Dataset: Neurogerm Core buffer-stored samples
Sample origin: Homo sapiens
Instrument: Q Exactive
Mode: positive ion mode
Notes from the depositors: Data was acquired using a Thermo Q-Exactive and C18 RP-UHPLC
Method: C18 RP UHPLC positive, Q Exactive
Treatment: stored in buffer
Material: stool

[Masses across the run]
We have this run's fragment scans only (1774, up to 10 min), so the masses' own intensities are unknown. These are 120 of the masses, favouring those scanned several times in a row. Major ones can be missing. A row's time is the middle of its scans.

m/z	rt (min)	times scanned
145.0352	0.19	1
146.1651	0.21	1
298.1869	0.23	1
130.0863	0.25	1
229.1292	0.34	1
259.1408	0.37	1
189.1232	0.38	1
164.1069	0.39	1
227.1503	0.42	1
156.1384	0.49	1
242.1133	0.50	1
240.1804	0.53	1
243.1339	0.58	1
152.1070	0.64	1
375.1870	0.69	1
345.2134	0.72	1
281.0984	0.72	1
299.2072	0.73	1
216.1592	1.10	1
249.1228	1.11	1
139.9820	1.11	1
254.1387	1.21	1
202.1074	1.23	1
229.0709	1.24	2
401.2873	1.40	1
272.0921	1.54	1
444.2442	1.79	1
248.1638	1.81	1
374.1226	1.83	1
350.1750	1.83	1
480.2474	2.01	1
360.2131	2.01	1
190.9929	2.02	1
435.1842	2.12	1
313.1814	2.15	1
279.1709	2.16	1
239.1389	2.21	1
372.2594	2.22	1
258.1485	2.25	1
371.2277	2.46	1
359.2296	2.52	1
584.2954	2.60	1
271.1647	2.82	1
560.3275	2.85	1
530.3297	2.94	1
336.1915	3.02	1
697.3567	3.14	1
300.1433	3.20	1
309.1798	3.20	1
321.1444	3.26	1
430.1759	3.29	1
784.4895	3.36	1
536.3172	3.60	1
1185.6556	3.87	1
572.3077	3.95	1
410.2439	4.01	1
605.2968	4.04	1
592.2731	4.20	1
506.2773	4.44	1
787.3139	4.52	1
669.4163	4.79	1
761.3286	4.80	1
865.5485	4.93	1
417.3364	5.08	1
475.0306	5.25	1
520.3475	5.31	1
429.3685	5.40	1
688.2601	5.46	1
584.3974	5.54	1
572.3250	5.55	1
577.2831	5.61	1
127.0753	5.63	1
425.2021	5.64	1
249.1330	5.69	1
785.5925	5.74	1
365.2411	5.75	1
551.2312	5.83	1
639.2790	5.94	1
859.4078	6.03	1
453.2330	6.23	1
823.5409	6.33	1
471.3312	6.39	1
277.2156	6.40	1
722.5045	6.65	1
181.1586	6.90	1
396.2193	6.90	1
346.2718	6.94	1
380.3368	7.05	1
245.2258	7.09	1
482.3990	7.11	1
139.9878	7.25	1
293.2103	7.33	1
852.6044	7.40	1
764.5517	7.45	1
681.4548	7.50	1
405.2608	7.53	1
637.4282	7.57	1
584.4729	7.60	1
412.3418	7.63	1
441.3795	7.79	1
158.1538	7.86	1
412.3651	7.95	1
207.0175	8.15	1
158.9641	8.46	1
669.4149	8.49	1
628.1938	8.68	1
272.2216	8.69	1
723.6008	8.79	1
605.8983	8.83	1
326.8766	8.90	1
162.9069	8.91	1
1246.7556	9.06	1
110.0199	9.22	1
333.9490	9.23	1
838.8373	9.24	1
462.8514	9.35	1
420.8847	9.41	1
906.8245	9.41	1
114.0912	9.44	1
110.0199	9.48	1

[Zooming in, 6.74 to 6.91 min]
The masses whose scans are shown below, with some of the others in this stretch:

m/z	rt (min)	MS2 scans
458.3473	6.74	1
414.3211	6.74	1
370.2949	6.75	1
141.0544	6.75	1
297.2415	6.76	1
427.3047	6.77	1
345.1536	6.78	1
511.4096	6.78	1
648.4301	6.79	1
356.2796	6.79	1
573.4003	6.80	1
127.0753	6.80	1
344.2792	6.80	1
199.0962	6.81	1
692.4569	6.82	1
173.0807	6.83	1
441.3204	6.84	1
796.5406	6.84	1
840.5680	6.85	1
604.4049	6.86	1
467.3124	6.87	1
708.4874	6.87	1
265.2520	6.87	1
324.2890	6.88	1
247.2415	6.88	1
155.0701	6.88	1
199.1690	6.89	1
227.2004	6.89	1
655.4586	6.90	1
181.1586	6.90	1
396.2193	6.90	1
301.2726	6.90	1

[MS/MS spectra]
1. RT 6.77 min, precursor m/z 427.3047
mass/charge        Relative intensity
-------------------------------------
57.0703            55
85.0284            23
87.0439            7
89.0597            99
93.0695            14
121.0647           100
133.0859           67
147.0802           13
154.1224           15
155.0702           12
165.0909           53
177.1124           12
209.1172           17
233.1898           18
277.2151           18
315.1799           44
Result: Tentatively CC(C)(C)CC(C)(C)c1ccc(OCCOCCOCCOCCOCCO)cc1 (C24H42O6, [M+H]+). Likely class: Benzene and substituted derivatives.
Chance of each structure for C24H42O6 [M+H]+: CC(C)(C)CC(C)(C)c1ccc(OCCOCCOCCOCCOCCO)cc1 (69%); something else (31%)
Peak formulas, by exact mass: 315.1799 C16H27O6+; 277.2151 C18H29O2+; 233.1898 C16H25O+; 209.1172 C12H17O3+; 165.0909 C10H13O2+; 155.0702 C8H11O3+; 147.0802 C10H11O+; 121.0647 C8H9O+; 93.0695 C7H9+; 87.0439 C4H7O2+; 85.0284 C4H5O2+; 57.0703 C4H9+

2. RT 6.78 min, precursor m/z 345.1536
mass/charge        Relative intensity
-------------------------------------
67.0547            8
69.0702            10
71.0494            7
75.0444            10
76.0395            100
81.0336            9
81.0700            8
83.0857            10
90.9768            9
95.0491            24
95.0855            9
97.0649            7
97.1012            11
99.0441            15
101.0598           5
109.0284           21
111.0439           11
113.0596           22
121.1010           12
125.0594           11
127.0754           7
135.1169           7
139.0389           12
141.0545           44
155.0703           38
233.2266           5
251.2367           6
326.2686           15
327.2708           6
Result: Tentative composition C16H25O8+. A better scan would help confirm this.
Peak formulas, by exact mass: 155.0703 C8H11O3+; 141.0545 C7H9O3+; 139.0389 C7H7O3+; 135.1169 C10H15+; 127.0754 C7H11O2+; 125.0594 C7H9O2+; 121.1010 C9H13+; 113.0596 C6H9O2+; 111.0439 C6H7O2+; 109.0284 C6H5O2+; 101.0598 C5H9O2+; 99.0441 C5H7O2+; 97.1012 C7H13+; 97.0649 C6H9O+; 95.0855 C7H11+; 95.0491 C6H7O+; 83.0857 C6H11+; 81.0700 C6H9+; 81.0336 C5H5O+; 75.0444 C3H7O2+; 71.0494 C4H7O+; 69.0702 C5H9+; 67.0547 C5H7+

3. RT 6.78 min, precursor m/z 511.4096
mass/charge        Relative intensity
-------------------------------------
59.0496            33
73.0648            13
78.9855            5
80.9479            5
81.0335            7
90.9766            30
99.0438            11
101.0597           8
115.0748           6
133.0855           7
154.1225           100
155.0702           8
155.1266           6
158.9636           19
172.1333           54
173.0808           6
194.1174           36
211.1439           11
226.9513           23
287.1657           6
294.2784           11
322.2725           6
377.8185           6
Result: Ion formula C29H55N2O5+; adduct and structure open. Likely class: Carboxylic acids and derivatives.
Chance of each structure for C29H54N2O5 [M+H]+: CCCCCCC(O)CCCCCCCCCCC(=O)NCC(=O)NCC1(CC(=O)O)CCCCC1 (in silico) (13%); something else (87%)
Peak formulas, by exact mass: 294.2784 C19H36NO+; 211.1439 C11H19N2O2+; 194.1174 C11H16NO2+; 173.0808 C8H13O4+; 172.1333 C9H18NO2+; 155.0702 C8H11O3+; 154.1225 C9H16NO+; 115.0748 C6H11O2+; 101.0597 C5H9O2+; 99.0438 C5H7O2+; 81.0335 C5H5O+; 73.0648 C4H9O+; 59.0496 C3H7O+

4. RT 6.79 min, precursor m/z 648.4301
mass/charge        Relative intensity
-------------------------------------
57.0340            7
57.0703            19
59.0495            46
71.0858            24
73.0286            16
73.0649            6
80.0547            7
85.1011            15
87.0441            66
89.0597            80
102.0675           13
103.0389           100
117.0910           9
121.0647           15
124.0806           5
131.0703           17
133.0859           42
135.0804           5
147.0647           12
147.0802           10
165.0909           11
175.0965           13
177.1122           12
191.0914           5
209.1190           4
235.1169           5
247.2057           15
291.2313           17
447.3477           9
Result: Ion C33H62NO11+, likely [M+NH4]+ of C33H58O11; structure open. Likely class: Phenol ethers.
Chance of each structure for C33H58O11 [M+NH4]+: CCCCCCCCCc1ccc(OCCOCCOCCOCCOCCOCCOCCOCCOCC(=O)O)cc1 (in silico) (11%); CCC(C)CCC(CC)c1ccc(OCCOCCOCCOCCOCCOCCOCCOCCOCC(=O)O)cc1 (5%); something else (84%)
Peak formulas, by exact mass: 291.2313 C19H31O2+; 247.2057 C17H27O+; 235.1169 C10H19O6+; 191.0914 C8H15O5+; 177.1122 C8H17O4+; 175.0965 C8H15O4+; 165.0909 C10H13O2+; 147.0802 C10H11O+; 147.0647 C6H11O4+; 135.0804 C9H11O+; 133.0859 C6H13O3+; 131.0703 C6H11O3+; 121.0647 C8H9O+; 117.0910 C6H13O2+; 103.0389 C4H7O3+; 89.0597 C4H9O2+; 87.0441 C4H7O2+; 85.1011 C6H13+; 73.0649 C4H9O+; 73.0286 C3H5O2+; 71.0858 C5H11+; 59.0495 C3H7O+; 57.0703 C4H9+; 57.0340 C3H5O+

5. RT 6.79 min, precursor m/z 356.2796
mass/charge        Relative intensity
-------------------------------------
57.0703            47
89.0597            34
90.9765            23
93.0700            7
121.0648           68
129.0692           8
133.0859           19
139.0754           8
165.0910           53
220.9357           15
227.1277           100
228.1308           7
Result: Tentatively CC(C)(C)CC(C)(C)c1ccc(OCCOCCOCCO)cc1 or a related isomer (C20H34O4, [M+NH4]+). Likely class: Benzene and substituted derivatives.
Chance of each structure for C20H34O4 [M+NH4]+: CC(C)(C)CC(C)(C)c1ccc(OCCOCCOCCO)cc1 (44%); something else (56%)
Peak formulas, by exact mass: 227.1277 C12H19O4+; 165.0910 C10H13O2+; 139.0754 C8H11O2+; 129.0692 C10H9+; 121.0648 C8H9O+; 93.0700 C7H9+; 57.0703 C4H9+

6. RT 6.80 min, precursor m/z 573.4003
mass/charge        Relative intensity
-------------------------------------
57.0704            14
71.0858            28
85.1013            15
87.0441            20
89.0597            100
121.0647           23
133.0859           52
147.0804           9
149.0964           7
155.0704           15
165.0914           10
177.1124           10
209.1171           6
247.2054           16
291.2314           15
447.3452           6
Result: Tentatively CCCCCCCCCc1ccc(OCCOCCOCCOCCOCCOCCOCCOCCO)cc1 or a related isomer (C31H56O9, [M+H]+). Likely class: Phenol ethers.
Chance of each structure for C31H56O9 [M+H]+: CCCCCCCCCc1ccc(OCCOCCOCCOCCOCCOCCOCCOCCO)cc1 (36%); CCCCCCC(C)(C)c1ccc(OCCOCCOCCOCCOCCOCCOCCOCCO)cc1 (4%); CCCCC(CCCC)c1ccc(OCCOCCOCCOCCOCCOCCOCCOCCO)cc1 (3%); something else (57%)
Peak formulas, by exact mass: 447.3452 C28H47O4+; 291.2314 C19H31O2+; 247.2054 C17H27O+; 209.1171 C12H17O3+; 165.0914 C10H13O2+; 155.0704 C8H11O3+; 149.0964 C10H13O+; 147.0804 C10H11O+; 121.0647 C8H9O+; 87.0441 C4H7O2+; 85.1013 C6H13+; 71.0858 C5H11+; 57.0704 C4H9+

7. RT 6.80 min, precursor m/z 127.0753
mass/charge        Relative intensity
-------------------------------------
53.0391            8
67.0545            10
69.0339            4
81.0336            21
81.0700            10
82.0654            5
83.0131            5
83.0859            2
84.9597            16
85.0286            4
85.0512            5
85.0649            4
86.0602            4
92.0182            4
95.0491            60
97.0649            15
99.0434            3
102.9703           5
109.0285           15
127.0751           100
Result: Ion C7H11O2+, likely [M+H]+ of C7H10O2; structure open.
Peak formulas, by exact mass: 127.0751 precursor; 99.0434 C5H7O2+; 97.0649 C6H9O+; 95.0491 C6H7O+; 85.0649 C5H9O+; 85.0286 C4H5O2+; 83.0859 C6H11+; 83.0131 C4H3O2+; 81.0700 C6H9+; 81.0336 C5H5O+; 69.0339 C4H5O+; 67.0545 C5H7+; 53.0391 C4H5+

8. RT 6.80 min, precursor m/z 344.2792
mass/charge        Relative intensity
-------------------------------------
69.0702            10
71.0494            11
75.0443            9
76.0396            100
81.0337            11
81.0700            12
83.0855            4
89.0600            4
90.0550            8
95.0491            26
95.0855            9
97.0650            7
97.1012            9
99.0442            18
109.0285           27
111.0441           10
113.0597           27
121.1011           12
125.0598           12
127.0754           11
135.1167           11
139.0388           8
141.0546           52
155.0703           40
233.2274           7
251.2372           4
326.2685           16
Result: Ion formula C19H38NO4+; adduct and structure open. Likely class: Carboxylic acids and derivatives.
Peak formulas, by exact mass: 326.2685 C19H36NO3+; 251.2372 C17H31O+; 233.2274 C17H29+; 155.0703 C8H11O3+; 141.0546 C7H9O3+; 139.0388 C7H7O3+; 135.1167 C10H15+; 127.0754 C7H11O2+; 125.0598 C7H9O2+; 121.1011 C9H13+; 113.0597 C6H9O2+; 111.0441 C6H7O2+; 109.0285 C6H5O2+; 99.0442 C5H7O2+; 97.1012 C7H13+; 97.0650 C6H9O+; 95.0855 C7H11+; 95.0491 C6H7O+; 90.0550 C3H8NO2+; 83.0855 C6H11+; 81.0700 C6H9+; 81.0337 C5H5O+; 76.0396 C2H6NO2+; 75.0443 C3H7O2+; 71.0494 C4H7O+; 69.0702 C5H9+

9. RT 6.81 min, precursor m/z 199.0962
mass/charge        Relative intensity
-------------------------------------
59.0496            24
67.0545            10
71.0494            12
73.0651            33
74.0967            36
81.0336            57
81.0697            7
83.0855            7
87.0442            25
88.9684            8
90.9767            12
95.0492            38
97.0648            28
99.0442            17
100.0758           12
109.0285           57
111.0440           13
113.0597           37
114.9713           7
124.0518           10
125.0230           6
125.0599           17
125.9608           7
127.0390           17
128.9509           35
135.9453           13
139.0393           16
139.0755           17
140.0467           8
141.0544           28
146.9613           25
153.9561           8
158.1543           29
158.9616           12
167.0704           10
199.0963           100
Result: Tentative composition C10H15O4+.
Peak formulas, by exact mass: 199.0963 precursor; 167.0704 C9H11O3+; 141.0544 C7H9O3+; 140.0467 C7H8O3+•; 139.0755 C8H11O2+; 139.0393 C7H7O3+; 127.0390 C6H7O3+; 125.0599 C7H9O2+; 125.0230 C6H5O3+; 124.0518 C7H8O2+•; 113.0597 C6H9O2+; 111.0440 C6H7O2+; 109.0285 C6H5O2+; 99.0442 C5H7O2+; 97.0648 C6H9O+; 95.0492 C6H7O+; 87.0442 C4H7O2+; 83.0855 C6H11+; 81.0697 C6H9+; 81.0336 C5H5O+; 73.0651 C4H9O+; 71.0494 C4H7O+; 67.0545 C5H7+; 59.0496 C3H7O+

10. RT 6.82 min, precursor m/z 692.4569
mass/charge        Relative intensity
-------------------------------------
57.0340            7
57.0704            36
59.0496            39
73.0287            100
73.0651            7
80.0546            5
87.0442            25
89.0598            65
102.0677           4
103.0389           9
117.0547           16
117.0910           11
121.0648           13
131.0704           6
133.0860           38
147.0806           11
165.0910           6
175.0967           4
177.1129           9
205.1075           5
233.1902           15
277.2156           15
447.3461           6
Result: Ion C35H66NO12+, likely [M+NH4]+ of C35H62O12; structure open. Likely class: Benzene and substituted derivatives.
Chance of each structure for C35H62O12 [M+NH4]+: CC(C)(C)CC(C)(C)c1ccc(OCCOCCOCCOCCOCCOCCOCCOCCOCCOCCOC=O)cc1 (in silico) (15%); something else (85%)
Peak formulas, by exact mass: 277.2156 C18H29O2+; 233.1902 C16H25O+; 205.1075 C9H17O5+; 177.1129 C8H17O4+; 175.0967 C8H15O4+; 165.0910 C10H13O2+; 147.0806 C10H11O+; 133.0860 C6H13O3+; 131.0704 C6H11O3+; 121.0648 C8H9O+; 117.0910 C6H13O2+; 117.0547 C5H9O3+; 103.0389 C4H7O3+; 89.0598 C4H9O2+; 87.0442 C4H7O2+; 73.0651 C4H9O+; 73.0287 C3H5O2+; 59.0496 C3H7O+; 57.0704 C4H9+; 57.0340 C3H5O+

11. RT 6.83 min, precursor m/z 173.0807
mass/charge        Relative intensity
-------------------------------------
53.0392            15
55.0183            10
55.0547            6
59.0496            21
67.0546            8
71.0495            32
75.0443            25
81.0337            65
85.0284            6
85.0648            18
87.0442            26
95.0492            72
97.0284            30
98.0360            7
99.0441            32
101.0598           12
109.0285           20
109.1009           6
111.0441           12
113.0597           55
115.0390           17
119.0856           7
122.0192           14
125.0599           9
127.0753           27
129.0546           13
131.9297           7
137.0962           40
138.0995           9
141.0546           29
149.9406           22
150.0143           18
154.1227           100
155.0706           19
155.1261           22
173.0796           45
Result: Ion formula C8H13O4+; adduct and structure open.
Peak formulas, by exact mass: 173.0796 precursor; 155.0706 C8H11O3+; 141.0546 C7H9O3+; 129.0546 C6H9O3+; 127.0753 C7H11O2+; 125.0599 C7H9O2+; 115.0390 C5H7O3+; 113.0597 C6H9O2+; 111.0441 C6H7O2+; 109.0285 C6H5O2+; 101.0598 C5H9O2+; 99.0441 C5H7O2+; 97.0284 C5H5O2+; 95.0492 C6H7O+; 87.0442 C4H7O2+; 85.0648 C5H9O+; 85.0284 C4H5O2+; 81.0337 C5H5O+; 75.0443 C3H7O2+; 71.0495 C4H7O+; 67.0546 C5H7+; 59.0496 C3H7O+; 55.0547 C4H7+; 55.0183 C3H3O+; 53.0392 C4H5+

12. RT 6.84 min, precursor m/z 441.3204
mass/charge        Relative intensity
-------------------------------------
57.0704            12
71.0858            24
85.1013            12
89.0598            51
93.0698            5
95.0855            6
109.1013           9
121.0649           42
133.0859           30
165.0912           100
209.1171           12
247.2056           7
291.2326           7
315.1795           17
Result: Tentatively CCCCCCCCCc1ccc(OCCOCCOCCOCCOCCO)cc1 or a related isomer (C25H44O6, [M+H]+).
Chance of each structure for C25H44O6 [M+H]+: CCCCCCCCCc1ccc(OCCOCCOCCOCCOCCO)cc1 (28%); CCCCCCC(C)(C)c1ccc(OCCOCCOCCOCCOCCO)cc1 (14%); something else (58%)
Peak formulas, by exact mass: 315.1795 C16H27O6+; 291.2326 C19H31O2+; 247.2056 C17H27O+; 209.1171 C12H17O3+; 165.0912 C10H13O2+; 121.0649 C8H9O+; 109.1013 C8H13+; 95.0855 C7H11+; 93.0698 C7H9+; 85.1013 C6H13+; 71.0858 C5H11+; 57.0704 C4H9+

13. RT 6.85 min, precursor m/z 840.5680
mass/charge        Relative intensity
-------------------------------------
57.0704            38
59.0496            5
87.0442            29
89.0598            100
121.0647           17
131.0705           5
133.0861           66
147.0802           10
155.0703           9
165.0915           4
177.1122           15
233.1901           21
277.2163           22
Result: Tentatively Triton X-100.14, CC(C)(C)CC(C)(C)c1ccc(OCCOCCOCCOCCOCCOCCOCCOCCOCCOCCOCCOCCOCCOCCO)cc1 or a related isomer (C42H78O15, [M+NH4]+). Likely class: Benzene and substituted derivatives.
Chance of each structure for C42H78O15 [M+NH4]+: Triton X-100.14, CC(C)(C)CC(C)(C)c1ccc(OCCOCCOCCOCCOCCOCCOCCOCCOCCOCCOCCOCCOCCOCCO)cc1 (44%); CCCCCCCCc1ccc(OCCOCCOCCOCCOCCOCCOCCOCCOCCOCCOCCOCCOCCOCCO)cc1 (3%); something else (53%)
Peak formulas, by exact mass: 277.2163 C18H29O2+; 233.1901 C16H25O+; 177.1122 C8H17O4+; 165.0915 C10H13O2+; 155.0703 C8H11O3+; 147.0802 C10H11O+; 133.0861 C6H13O3+; 131.0705 C6H11O3+; 121.0647 C8H9O+; 89.0598 C4H9O2+; 87.0442 C4H7O2+; 59.0496 C3H7O+; 57.0704 C4H9+

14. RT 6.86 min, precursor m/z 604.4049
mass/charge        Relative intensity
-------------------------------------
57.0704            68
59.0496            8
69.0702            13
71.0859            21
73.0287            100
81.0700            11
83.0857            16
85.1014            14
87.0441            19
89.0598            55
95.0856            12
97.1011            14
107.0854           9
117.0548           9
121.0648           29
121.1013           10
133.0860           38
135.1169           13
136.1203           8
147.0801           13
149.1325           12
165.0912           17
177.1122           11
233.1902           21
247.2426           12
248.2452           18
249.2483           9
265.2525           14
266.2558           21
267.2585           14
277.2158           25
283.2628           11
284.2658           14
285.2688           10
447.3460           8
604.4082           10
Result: Ion C31H58NO10+, likely [M+NH4]+ of C31H54O10; structure open. Likely class: Phenol ethers. A better scan would help confirm this.
Chance of each structure for C31H54O10 [M+NH4]+: CCCCCCCCCc1ccc(OCCOCCOCCOCCOCCOCCOCCOCC(=O)O)cc1 (41%); CCC(C)CCC(CC)c1ccc(OCCOCCOCCOCCOCCOCCOCCOCC(=O)O)cc1 (5%); something else (54%)
Peak formulas, by exact mass: 604.4082 precursor; 447.3460 C28H47O4+; 283.2628 C18H35O2+; 277.2158 C18H29O2+; 265.2525 C18H33O+; 247.2426 C18H31+; 233.1902 C16H25O+; 177.1122 C8H17O4+; 165.0912 C10H13O2+; 149.1325 C11H17+; 147.0801 C10H11O+; 135.1169 C10H15+; 133.0860 C6H13O3+; 121.1013 C9H13+; 121.0648 C8H9O+; 117.0548 C5H9O3+; 107.0854 C8H11+; 97.1011 C7H13+; 95.0856 C7H11+; 89.0598 C4H9O2+; 87.0441 C4H7O2+; 85.1014 C6H13+; 83.0857 C6H11+; 81.0700 C6H9+; 73.0287 C3H5O2+; 71.0859 C5H11+; 69.0702 C5H9+; 59.0496 C3H7O+; 57.0704 C4H9+

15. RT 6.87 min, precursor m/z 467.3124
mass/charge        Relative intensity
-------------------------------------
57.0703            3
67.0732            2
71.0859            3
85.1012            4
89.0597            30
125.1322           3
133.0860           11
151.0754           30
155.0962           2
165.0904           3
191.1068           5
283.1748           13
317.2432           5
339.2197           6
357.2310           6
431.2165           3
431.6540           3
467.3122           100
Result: Ion C28H44NaO4+, likely [M+Na]+ of C28H44O4; structure open. A better scan would help confirm this.
Peak formulas, by exact mass: 467.3122 precursor; 191.1068 C12H15O2+; 165.0904 C10H13O2+; 151.0754 C9H11O2+; 125.1322 C9H17+; 85.1012 C6H13+; 71.0859 C5H11+; 57.0703 C4H9+

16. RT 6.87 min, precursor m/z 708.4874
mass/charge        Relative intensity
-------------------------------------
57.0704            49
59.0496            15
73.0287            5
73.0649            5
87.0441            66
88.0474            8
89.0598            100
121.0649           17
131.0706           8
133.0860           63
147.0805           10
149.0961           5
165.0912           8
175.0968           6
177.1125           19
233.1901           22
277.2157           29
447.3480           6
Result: Likely Octoxynol-11, CC(C)(C)CC(C)(C)c1ccc(OCCOCCOCCOCCOCCOCCOCCOCCOCCOCCOCCO)cc1 (C36H66O12, [M+NH4]+). Likely class: Benzene and substituted derivatives.
Chance of each structure for C36H66O12 [M+NH4]+: Octoxynol-11, CC(C)(C)CC(C)(C)c1ccc(OCCOCCOCCOCCOCCOCCOCCOCCOCCOCCOCCO)cc1 (75%); CCCCCCCCc1ccc(OCCOCCOCCOCCOCCOCCOCCOCCOCCOCCOCCO)cc1 (3%); something else (22%)
Peak formulas, by exact mass: 277.2157 C18H29O2+; 233.1901 C16H25O+; 177.1125 C8H17O4+; 175.0968 C8H15O4+; 165.0912 C10H13O2+; 149.0961 C10H13O+; 147.0805 C10H11O+; 133.0860 C6H13O3+; 131.0706 C6H11O3+; 121.0649 C8H9O+; 89.0598 C4H9O2+; 87.0441 C4H7O2+; 73.0649 C4H9O+; 73.0287 C3H5O2+; 59.0496 C3H7O+; 57.0704 C4H9+

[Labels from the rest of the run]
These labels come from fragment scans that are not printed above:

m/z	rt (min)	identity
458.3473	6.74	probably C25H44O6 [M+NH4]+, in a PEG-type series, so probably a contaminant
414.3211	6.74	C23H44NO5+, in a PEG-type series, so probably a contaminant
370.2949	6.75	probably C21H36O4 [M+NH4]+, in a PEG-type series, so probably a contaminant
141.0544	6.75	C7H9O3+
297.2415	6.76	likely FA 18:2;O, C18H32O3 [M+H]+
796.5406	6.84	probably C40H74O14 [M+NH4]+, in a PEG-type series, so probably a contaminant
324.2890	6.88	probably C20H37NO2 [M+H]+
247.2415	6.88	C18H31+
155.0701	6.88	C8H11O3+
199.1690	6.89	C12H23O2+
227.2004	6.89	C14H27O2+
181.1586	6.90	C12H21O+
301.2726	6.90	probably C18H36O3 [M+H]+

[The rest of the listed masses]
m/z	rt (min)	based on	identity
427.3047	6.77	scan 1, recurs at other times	tentatively CC(C)(C)CC(C)(C)c1ccc(OCCOCCOCCOCCOCCO)cc1, C24H42O6 [M+H]+, usually a lab contaminant (perhaps background, or a peak's tail)
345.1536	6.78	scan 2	tentatively C16H25O8+
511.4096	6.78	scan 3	C29H55N2O5+
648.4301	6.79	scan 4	probably C33H58O11 [M+NH4]+
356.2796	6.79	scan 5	tentatively CC(C)(C)CC(C)(C)c1ccc(OCCOCCOCCO)cc1 or an isomer, C20H34O4 [M+NH4]+, usually a lab contaminant
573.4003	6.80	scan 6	tentatively CCCCCCCCCc1ccc(OCCOCCOCCOCCOCCOCCOCCOCCO)cc1 or an isomer, C31H56O9 [M+H]+, usually a lab contaminant
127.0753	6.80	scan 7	probably C7H10O2 [M+H]+
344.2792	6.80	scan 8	C19H38NO4+
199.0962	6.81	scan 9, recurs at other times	tentatively C10H15O4+ (perhaps background, or a peak's tail)
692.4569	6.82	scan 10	probably C35H62O12 [M+NH4]+
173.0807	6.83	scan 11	C8H13O4+
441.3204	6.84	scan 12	tentatively CCCCCCCCCc1ccc(OCCOCCOCCOCCOCCO)cc1 or an isomer, C25H44O6 [M+H]+, usually a lab contaminant
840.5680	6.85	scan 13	tentatively Triton X-100.14 or an isomer, C42H78O15 [M+NH4]+, usually a lab contaminant
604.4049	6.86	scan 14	probably C31H54O10 [M+NH4]+
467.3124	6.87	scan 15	probably C28H44O4 [M+Na]+
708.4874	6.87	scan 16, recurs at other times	likely Octoxynol-11, C36H66O12 [M+NH4]+, usually a lab contaminant (perhaps background, or a peak's tail)
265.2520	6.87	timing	probably [M+H-2H2O]+ of the molecule that gives 301.2726 (C18H36O3)
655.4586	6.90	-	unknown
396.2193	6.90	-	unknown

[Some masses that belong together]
- At 6.90 min, 2 masses probably come from one molecule, C18H36O3: 301.2726 [M+H]+ and 265.2520 [M+H-2H2O]+.